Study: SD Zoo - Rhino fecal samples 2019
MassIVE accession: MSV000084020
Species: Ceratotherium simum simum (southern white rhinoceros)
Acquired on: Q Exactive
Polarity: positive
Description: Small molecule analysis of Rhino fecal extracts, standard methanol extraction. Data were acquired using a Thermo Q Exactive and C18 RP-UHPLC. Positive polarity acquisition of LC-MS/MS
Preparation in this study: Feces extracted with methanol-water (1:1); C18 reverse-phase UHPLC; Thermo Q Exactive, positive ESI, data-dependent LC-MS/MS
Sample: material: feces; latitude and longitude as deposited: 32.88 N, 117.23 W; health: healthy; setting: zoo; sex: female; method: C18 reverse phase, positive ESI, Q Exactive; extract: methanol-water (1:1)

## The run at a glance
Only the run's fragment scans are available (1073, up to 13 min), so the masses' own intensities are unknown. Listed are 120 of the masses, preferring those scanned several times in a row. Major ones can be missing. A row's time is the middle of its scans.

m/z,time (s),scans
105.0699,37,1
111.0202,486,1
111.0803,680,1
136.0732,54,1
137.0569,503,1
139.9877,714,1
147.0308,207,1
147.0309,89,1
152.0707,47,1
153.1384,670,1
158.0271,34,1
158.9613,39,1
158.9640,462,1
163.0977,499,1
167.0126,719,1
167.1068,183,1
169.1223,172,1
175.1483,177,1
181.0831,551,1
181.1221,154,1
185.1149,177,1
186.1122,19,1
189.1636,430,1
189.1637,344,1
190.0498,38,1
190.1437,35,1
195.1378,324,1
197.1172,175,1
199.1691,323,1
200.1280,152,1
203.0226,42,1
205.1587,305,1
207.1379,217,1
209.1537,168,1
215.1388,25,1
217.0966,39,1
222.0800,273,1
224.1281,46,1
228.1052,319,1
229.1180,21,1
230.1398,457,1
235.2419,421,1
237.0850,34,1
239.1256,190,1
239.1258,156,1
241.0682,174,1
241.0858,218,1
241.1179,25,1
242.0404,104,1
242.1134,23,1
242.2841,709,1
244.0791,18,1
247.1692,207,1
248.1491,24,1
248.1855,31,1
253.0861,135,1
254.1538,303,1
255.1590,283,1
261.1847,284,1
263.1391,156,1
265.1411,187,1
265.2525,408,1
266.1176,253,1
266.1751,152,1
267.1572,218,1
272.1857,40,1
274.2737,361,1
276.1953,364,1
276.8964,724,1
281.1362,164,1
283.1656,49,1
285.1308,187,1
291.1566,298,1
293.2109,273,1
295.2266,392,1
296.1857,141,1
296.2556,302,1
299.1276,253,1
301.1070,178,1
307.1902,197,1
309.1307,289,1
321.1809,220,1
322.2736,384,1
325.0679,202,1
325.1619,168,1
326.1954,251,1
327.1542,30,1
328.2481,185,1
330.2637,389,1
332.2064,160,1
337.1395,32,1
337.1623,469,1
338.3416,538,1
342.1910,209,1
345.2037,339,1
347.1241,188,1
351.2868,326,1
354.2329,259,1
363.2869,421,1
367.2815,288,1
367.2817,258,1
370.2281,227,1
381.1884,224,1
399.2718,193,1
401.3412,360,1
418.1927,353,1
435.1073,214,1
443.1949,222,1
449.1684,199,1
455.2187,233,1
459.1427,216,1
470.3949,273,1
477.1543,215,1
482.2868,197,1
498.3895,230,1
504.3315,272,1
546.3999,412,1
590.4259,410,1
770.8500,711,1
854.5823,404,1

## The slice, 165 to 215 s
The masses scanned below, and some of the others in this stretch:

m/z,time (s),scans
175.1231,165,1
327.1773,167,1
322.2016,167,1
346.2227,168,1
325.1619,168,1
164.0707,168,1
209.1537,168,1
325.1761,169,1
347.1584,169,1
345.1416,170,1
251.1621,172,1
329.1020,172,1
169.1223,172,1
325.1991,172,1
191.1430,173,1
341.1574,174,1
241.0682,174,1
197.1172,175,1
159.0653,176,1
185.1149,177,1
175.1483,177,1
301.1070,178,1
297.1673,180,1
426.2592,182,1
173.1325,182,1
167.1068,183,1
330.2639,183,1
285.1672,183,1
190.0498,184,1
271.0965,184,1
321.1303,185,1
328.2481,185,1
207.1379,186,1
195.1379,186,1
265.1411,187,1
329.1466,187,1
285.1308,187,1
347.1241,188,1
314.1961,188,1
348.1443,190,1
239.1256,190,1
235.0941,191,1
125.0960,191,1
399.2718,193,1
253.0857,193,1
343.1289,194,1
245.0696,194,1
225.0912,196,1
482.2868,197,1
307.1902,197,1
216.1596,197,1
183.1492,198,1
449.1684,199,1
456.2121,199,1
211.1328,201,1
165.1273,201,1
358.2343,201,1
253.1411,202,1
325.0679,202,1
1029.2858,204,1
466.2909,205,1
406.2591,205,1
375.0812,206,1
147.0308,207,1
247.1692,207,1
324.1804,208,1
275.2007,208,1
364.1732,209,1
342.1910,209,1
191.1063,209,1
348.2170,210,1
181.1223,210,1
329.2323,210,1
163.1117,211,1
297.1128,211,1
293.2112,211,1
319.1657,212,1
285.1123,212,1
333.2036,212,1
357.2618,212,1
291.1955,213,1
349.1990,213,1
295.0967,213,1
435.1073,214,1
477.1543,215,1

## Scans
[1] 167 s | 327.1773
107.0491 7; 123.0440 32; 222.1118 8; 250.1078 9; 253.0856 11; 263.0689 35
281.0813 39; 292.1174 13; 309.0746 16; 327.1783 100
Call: Fragments with one fitting formula: 123.0440 C7H7O2+, 107.0491 C7H7O+.

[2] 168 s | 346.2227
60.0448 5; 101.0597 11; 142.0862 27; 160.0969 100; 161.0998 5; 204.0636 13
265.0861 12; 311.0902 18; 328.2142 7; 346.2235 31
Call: Best ion formula, uncertain: C17H32NO6+. Another ion of the same compound would help confirm this.
Peaks: 60.0448: C2H6NO+ | 101.0597: C5H9O2+ | 142.0862: C7H12NO2+ | 160.0969: C7H14NO3+ | 346.2235: precursor

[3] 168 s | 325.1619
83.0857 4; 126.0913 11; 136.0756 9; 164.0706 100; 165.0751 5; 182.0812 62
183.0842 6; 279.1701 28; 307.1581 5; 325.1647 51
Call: Fragments with one fitting formula: 136.0756 C8H10NO+, 126.0913 C7H12NO+.

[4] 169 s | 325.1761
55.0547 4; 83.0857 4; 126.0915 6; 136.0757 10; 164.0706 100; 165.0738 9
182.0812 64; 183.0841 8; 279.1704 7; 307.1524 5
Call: Best ion formula, uncertain: C16H25N2O5+. A better scan would help confirm this.
Peaks: 126.0915: C7H12NO+ | 136.0757: C8H10NO+ | 164.0706: C9H10NO2+ | 182.0812: C9H12NO3+ | 279.1704: C15H23N2O3+ (CH2O2 lost)

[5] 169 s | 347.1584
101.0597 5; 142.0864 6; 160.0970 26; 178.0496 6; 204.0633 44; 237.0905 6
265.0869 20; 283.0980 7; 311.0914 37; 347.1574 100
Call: Fragments with one fitting formula: 160.0970 C7H14NO3+, 142.0864 C7H12NO2+, 101.0597 C5H9O2+.

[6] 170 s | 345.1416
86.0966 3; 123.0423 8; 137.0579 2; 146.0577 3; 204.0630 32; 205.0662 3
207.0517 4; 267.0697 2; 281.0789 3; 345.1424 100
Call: Best ion formula, uncertain: C16H22N2NaO5+.
Peaks: 86.0966: C5H12N+ | 123.0423: C5H8NaO2+ | 137.0579: C6H10NaO2+ | 146.0577: C7H9NNaO+ | 204.0630: C9H11NNaO3+ | 207.0517: C10H9NO4+• | 345.1424: precursor
Structure candidates for C16H22N2O5 [M+Na]+, most likely first: CC(=O)NC(C(=O)NC(Cc1ccc(O)cc1)C(=O)O)C(C)C (in silico) 0.10 | CCC(C)C(NC=O)C(=O)NC(Cc1ccc(O)cc1)C(=O)O (in silico) 0.03 | none of these 0.87

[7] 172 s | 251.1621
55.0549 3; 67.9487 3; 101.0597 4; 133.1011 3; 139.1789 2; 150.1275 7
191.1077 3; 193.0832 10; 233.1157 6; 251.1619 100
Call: Best ion formula, uncertain: C13H24NaO3+. A better scan would help confirm this.

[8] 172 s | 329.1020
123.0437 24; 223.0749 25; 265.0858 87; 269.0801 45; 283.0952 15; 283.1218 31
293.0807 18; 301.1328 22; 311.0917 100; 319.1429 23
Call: Mass differences fit H2O to 311.0917, 2 H2O to 293.0807, C2H4O2 to 269.0801, CH2O2 + H2O to 265.0858. Fragments with one fitting formula: 123.0437 C7H7O2+.

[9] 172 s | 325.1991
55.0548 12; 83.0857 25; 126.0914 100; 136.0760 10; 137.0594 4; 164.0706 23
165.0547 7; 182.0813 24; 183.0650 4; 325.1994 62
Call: Fragments with one fitting formula: 136.0760 C8H10NO+, 126.0914 C7H12NO+, 83.0857 C6H11+, 55.0548 C4H7+.

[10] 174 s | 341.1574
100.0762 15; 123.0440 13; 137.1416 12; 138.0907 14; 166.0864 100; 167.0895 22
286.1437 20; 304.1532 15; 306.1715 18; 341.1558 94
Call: Fragments with one fitting formula: 166.0864 C9H12NO2+, 123.0440 C7H7O2+, 100.0762 C5H10NO+.

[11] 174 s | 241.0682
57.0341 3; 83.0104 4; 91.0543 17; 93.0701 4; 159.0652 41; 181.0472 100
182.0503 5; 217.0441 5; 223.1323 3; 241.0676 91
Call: [M+Na]+ of C9H14O6, probably triacetin, CC(=O)OCC(COC(C)=O)OC(C)=O.
Peaks: 83.0104: C2H4NaO2+ | 91.0543: C7H7+ | 159.0652: C7H11O4+ (C2H3NaO2 lost) | 181.0472: C7H10NaO4+ (C2H4O2 lost) | 241.0676: precursor
Structure candidates for C9H14O6 [M+Na]+, most likely first: triacetin, CC(=O)OCC(COC(C)=O)OC(C)=O 0.87 | none of these 0.13

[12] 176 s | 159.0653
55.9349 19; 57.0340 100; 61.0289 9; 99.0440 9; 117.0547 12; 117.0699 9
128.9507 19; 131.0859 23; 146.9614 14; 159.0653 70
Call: Best ion formula, uncertain: C7H11O4+. Possibly formed in the source.
Peaks: 57.0340: C3H5O+ | 61.0289: C2H5O2+ (C5H6O2 lost) | 99.0440: C5H7O2+ (C2H4O2 lost) | 117.0547: C5H9O3+ (C2H2O lost) | 159.0653: precursor

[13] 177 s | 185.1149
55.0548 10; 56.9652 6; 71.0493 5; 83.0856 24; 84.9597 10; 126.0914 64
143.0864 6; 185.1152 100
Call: Best ion formula, uncertain: C8H18NaO3+. Another ion of the same compound would help confirm this.

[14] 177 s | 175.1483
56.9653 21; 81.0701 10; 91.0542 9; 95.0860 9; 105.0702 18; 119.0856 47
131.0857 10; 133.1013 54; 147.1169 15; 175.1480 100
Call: Ion formula C13H19+; adduct and structure open. A better scan would help confirm this.
Peaks: 81.0701: C6H9+ (C7H10 lost) | 91.0542: C7H7+ (C6H12 lost) | 95.0860: C7H11+ (C6H8 lost) | 105.0702: C8H9+ (C5H10 lost) | 119.0856: C9H11+ (C4H8 lost) | 131.0857: C10H11+ (C3H8 lost) | 133.1013: C10H13+ (C3H6 lost) | 147.1169: C11H15+ (C2H4 lost) | 175.1480: precursor
Structure candidates for C13H20O [M+H-H2O]+, most likely first: 2,5,5-trimethyl-1,3,6,7-tetrahydronaphthalen-2-ol, CC1(O)CC=C2C(=CCCC2(C)C)C1 0.11 | CC1=CC2=CC(O)CC(C)(C)C2CC1 (in silico) 0.03 | none of these 0.86

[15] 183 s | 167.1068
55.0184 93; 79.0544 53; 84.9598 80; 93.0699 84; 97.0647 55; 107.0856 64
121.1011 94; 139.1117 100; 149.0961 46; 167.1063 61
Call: Level 4: C10H15O2+.
Peaks: 55.0184: C3H3O+ | 79.0544: C6H7+ (C4H8O2 lost) | 93.0699: C7H9+ (C3H6O2 lost) | 97.0647: C6H9O+ (C4H6O lost) | 107.0856: C8H11+ (C2H4O2 lost) | 121.1011: C9H13+ (CH2O2 lost) | 139.1117: C9H15O+ (CO lost) | 149.0961: C10H13O+ (H2O lost) | 167.1063: precursor

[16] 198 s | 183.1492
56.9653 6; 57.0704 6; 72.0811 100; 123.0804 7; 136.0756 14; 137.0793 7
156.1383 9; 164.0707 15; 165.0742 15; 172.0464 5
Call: Ion formula C10H19N2O+; adduct and structure open.
Peaks: 57.0704: C4H9+ | 72.0811: C4H10N+ | 123.0804: C8H11O+ (C2H8N2 lost) | 156.1383: C9H18NO+ (HCN lost)

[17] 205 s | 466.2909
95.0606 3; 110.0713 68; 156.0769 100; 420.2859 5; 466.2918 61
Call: Best ion formula, uncertain: C24H40N3O6+. Likely class: Carboxylic acids and derivatives.
Peaks: 110.0713: C5H8N3+ | 156.0769: C6H10N3O2+ | 420.2859: C23H38N3O4+ (CH2O2 lost) | 466.2918: precursor

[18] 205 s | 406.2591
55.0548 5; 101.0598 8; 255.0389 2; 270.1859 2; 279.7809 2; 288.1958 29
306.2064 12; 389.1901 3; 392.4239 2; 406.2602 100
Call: Ion formula C23H36NO5+; adduct and structure open.
Peaks: 55.0548: C4H7+ | 101.0598: C5H9O2+ | 270.1859: C18H24NO+ | 288.1958: C18H26NO2+ | 306.2064: C18H28NO3+ | 406.2602: precursor

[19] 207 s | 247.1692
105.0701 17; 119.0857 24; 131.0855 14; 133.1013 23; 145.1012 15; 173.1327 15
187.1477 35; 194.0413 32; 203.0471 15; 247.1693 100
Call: Ion formula C16H23O2+; adduct and structure open.
Peaks: 105.0701: C8H9+ | 119.0857: C9H11+ | 131.0855: C10H11+ | 133.1013: C10H13+ | 145.1012: C11H13+ | 173.1327: C13H17+ (C3H6O2 lost) | 187.1477: C14H19+ (C2H4O2 lost) | 247.1693: precursor
Structure candidates for C16H22O2 [M+H]+, most likely first: CC1CC2CC1C1C2C2CC1C1(COC(=O)C1)C2 0.06 | O=C(O)CC1C2CC3C4CC5CC3C1C(C5)C4C2 0.05 | C=C1CCCC2(C)CC3OC(=O)C4(CC4)C3CC12 0.03 | none of these 0.86

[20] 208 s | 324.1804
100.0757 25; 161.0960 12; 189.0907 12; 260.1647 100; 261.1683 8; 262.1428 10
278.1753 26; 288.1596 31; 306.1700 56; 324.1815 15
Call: Ion formula C17H26NO5+; adduct and structure open.
Peaks: 100.0757: C5H10NO+ | 161.0960: C11H13O+ | 189.0907: C12H13O2+ | 260.1647: C16H22NO2+ (CH2O2 + H2O lost) | 262.1428: C15H20NO3+ (C2H6O2 lost) | 278.1753: C16H24NO3+ (CH2O2 lost) | 288.1596: C17H22NO3+ (2 H2O lost) | 306.1700: C17H24NO4+ (H2O lost) | 324.1815: precursor

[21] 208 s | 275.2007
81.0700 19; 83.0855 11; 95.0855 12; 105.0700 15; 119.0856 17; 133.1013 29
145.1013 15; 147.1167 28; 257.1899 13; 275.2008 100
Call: Ion formula C18H27O2+; adduct and structure open.
Peaks: 81.0700: C6H9+ | 83.0855: C6H11+ | 95.0855: C7H11+ | 105.0700: C8H9+ | 119.0856: C9H11+ | 133.1013: C10H13+ | 145.1013: C11H13+ | 147.1167: C11H15+ | 257.1899: C18H25O+ (H2O lost) | 275.2008: precursor

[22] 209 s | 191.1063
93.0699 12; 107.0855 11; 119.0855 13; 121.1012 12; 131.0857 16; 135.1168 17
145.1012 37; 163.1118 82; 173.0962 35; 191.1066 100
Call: Ion formula C12H15O2+; adduct and structure open.
Peaks: 93.0699: C7H9+ (C5H6O2 lost) | 107.0855: C8H11+ (C4H4O2 lost) | 119.0855: C9H11+ (C3H4O2 lost) | 121.1012: C9H13+ (C3H2O2 lost) | 131.0857: C10H11+ (C2H4O2 lost) | 135.1168: C10H15+ (C2O2 lost) | 145.1012: C11H13+ (CH2O2 lost) | 163.1118: C11H15O+ (CO lost) | 173.0962: C12H13O+ (H2O lost) | 191.1066: precursor

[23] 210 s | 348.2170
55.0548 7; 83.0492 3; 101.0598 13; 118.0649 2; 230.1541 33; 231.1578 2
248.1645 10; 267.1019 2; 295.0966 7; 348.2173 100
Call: Best ion formula, uncertain: C20H30NO4+.
Peaks: 55.0548: C4H7+ | 83.0492: C5H7O+ | 101.0598: C5H9O2+ | 118.0649: C8H8N+ | 230.1541: C15H20NO+ | 248.1645: C15H22NO2+ | 348.2173: precursor

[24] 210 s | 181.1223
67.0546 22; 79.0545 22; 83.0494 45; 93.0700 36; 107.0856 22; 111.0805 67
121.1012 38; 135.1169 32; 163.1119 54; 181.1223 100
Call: Ion formula C11H17O2+; adduct and structure open.
Peaks: 67.0546: C5H7+ | 79.0545: C6H7+ | 83.0494: C5H7O+ (C6H10O lost) | 93.0700: C7H9+ (C4H8O2 lost) | 107.0856: C8H11+ (C3H6O2 lost) | 111.0805: C7H11O+ (C4H6O lost) | 121.1012: C9H13+ (C2H4O2 lost) | 135.1169: C10H15+ (CH2O2 lost) | 163.1119: C11H15O+ (H2O lost) | 181.1223: precursor

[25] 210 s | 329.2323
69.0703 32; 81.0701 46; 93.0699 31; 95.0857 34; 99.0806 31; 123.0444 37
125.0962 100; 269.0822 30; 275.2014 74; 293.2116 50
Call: Ion formula C18H33O5+; adduct and structure open.
Peaks: 69.0703: C5H9+ | 81.0701: C6H9+ | 93.0699: C7H9+ | 95.0857: C7H11+ | 99.0806: C6H11O+ | 123.0444: C7H7O2+ | 125.0962: C8H13O+ | 275.2014: C18H27O2+ (3 H2O lost) | 293.2116: C18H29O3+ (2 H2O lost)

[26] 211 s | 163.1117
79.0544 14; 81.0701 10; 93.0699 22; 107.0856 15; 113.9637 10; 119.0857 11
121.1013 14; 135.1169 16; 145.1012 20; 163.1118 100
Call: Ion formula C11H15O+; adduct and structure open.
Peaks: 79.0544: C6H7+ (C5H8O lost) | 81.0701: C6H9+ (C5H6O lost) | 93.0699: C7H9+ (C4H6O lost) | 107.0856: C8H11+ (C3H4O lost) | 119.0857: C9H11+ (C2H4O lost) | 121.1013: C9H13+ (C2H2O lost) | 135.1169: C10H15+ (CO lost) | 145.1012: C11H13+ (H2O lost) | 163.1118: precursor

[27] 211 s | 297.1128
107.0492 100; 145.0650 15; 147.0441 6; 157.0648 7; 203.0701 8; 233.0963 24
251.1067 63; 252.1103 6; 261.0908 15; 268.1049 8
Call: Ion formula C18H17O4+; adduct and structure open.
Peaks: 107.0492: C7H7O+ | 145.0650: C10H9O+ | 147.0441: C9H7O2+ | 157.0648: C11H9O+ | 203.0701: C12H11O3+ (C6H6O lost) | 233.0963: C17H13O+ (CH2O2 + H2O lost) | 251.1067: C17H15O2+ (CH2O2 lost) | 261.0908: C18H13O2+ (2 H2O lost)

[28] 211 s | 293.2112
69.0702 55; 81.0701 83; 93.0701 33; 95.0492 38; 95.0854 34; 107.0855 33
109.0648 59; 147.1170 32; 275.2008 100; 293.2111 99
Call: Ion formula C18H29O3+; adduct and structure open.
Peaks: 69.0702: C5H9+ | 81.0701: C6H9+ | 93.0701: C7H9+ | 95.0492: C6H7O+ | 95.0854: C7H11+ | 107.0855: C8H11+ | 109.0648: C7H9O+ | 147.1170: C11H15+ | 275.2008: C18H27O2+ (H2O lost) | 293.2111: precursor

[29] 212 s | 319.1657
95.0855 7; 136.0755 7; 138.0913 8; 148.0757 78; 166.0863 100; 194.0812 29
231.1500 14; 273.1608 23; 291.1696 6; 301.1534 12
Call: Ion C17H23N2O4+, likely [M+H]+ of C17H22N2O4; structure open.
Peaks: 95.0855: C7H11+ | 136.0755: C8H10NO+ | 138.0913: C8H12NO+ | 148.0757: C9H10NO+ | 166.0863: C9H12NO2+ | 194.0812: C10H12NO3+ | 231.1500: C14H19N2O+ (C3H4O3 lost) | 273.1608: C16H21N2O2+ (CH2O2 lost) | 291.1696: C16H23N2O3+ (CO lost)

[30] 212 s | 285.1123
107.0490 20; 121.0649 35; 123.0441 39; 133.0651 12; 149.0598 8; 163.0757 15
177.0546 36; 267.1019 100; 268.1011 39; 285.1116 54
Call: Ion C17H17O4+, likely [M+H]+ of C17H16O4; structure open.
Peaks: 107.0490: C7H7O+ | 121.0649: C8H9O+ | 123.0441: C7H7O2+ | 133.0651: C9H9O+ | 149.0598: C9H9O2+ | 163.0757: C10H11O2+ | 177.0546: C10H9O3+ | 267.1019: C17H15O3+ (H2O lost) | 285.1116: precursor

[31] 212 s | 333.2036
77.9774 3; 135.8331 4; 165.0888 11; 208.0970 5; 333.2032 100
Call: Best ion formula, uncertain: C18H30NaO4+.

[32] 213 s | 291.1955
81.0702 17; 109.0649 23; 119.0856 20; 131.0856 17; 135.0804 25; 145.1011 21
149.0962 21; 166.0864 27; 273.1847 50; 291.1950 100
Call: Ion formula C18H27O3+; adduct and structure open.
Peaks: 81.0702: C6H9+ | 109.0649: C7H9O+ | 119.0856: C9H11+ | 131.0856: C10H11+ | 135.0804: C9H11O+ | 145.1011: C11H13+ | 149.0962: C10H13O+ | 273.1847: C18H25O2+ (H2O lost) | 291.1950: precursor

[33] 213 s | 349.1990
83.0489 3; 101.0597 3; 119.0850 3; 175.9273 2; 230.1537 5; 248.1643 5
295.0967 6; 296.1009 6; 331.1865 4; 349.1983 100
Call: Best ion formula, uncertain: C18H30NaO5+. Another ion of the same compound would help confirm this.

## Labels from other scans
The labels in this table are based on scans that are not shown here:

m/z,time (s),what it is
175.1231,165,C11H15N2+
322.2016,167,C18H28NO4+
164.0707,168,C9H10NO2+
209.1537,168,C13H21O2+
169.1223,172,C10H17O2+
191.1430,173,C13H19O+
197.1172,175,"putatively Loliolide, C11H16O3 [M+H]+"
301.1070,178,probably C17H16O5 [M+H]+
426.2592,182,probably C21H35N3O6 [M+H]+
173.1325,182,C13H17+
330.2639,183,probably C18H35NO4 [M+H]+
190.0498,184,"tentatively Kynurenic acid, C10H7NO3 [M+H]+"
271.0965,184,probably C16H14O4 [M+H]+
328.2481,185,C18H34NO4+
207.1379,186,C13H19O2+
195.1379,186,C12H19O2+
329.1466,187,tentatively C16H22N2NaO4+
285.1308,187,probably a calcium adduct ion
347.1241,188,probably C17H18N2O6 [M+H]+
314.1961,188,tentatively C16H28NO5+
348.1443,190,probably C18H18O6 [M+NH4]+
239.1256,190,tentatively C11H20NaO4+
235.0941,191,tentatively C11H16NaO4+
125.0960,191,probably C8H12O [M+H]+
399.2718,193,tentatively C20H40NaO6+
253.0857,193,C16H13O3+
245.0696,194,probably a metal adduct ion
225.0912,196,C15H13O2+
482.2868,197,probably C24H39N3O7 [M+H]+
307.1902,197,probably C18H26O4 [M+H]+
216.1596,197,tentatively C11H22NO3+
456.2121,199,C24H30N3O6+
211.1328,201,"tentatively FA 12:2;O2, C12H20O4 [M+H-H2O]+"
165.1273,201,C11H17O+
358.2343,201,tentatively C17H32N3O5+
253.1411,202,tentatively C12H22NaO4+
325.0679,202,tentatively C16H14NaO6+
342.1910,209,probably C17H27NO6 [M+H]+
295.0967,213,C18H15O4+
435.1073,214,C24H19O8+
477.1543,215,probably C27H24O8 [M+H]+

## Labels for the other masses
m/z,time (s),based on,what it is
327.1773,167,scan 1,no label
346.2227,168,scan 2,tentatively C17H32NO6+
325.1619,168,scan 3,no label
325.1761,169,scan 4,tentatively C16H25N2O5+
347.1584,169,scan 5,no label
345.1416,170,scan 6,tentatively C16H22N2NaO5+
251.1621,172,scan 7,tentatively C13H24NaO3+
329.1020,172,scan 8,no label
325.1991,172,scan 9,no label
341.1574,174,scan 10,no label
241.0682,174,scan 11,"likely triacetin, C9H14O6 [M+Na]+"
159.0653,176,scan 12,tentatively C7H11O4+
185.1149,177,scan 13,tentatively C8H18NaO3+
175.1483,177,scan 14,probably C13H19+
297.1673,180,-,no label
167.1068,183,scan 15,C10H15O2+
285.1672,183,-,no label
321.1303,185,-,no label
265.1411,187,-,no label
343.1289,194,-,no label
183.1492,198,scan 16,C10H19N2O+
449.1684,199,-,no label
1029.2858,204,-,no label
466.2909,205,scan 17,tentatively C24H40N3O6+
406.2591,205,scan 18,C23H36NO5+
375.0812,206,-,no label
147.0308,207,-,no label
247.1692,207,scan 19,C16H23O2+
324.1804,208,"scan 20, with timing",probably [M+H-H2O]+ of the molecule that gives 342.1910 (C17H27NO6)
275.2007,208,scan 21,C18H27O2+
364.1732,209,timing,probably [M+Na]+ of the molecule that gives 342.1910 (C17H27NO6)
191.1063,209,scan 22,C12H15O2+
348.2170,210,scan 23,tentatively C20H30NO4+
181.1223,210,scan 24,C11H17O2+
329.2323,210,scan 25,C18H33O5+
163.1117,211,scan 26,C11H15O+
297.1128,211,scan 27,C18H17O4+
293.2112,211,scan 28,C18H29O3+
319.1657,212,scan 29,probably C17H22N2O4 [M+H]+
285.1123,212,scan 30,probably C17H16O4 [M+H]+
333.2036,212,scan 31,tentatively C18H30NaO4+
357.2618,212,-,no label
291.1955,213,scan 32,C18H27O3+
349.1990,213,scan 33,tentatively C18H30NaO5+

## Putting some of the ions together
- At 209 s, 3 masses probably come from one molecule, C17H27NO6: 342.1910 [M+H]+, 364.1732 [M+Na]+ and 324.1804 [M+H-H2O]+.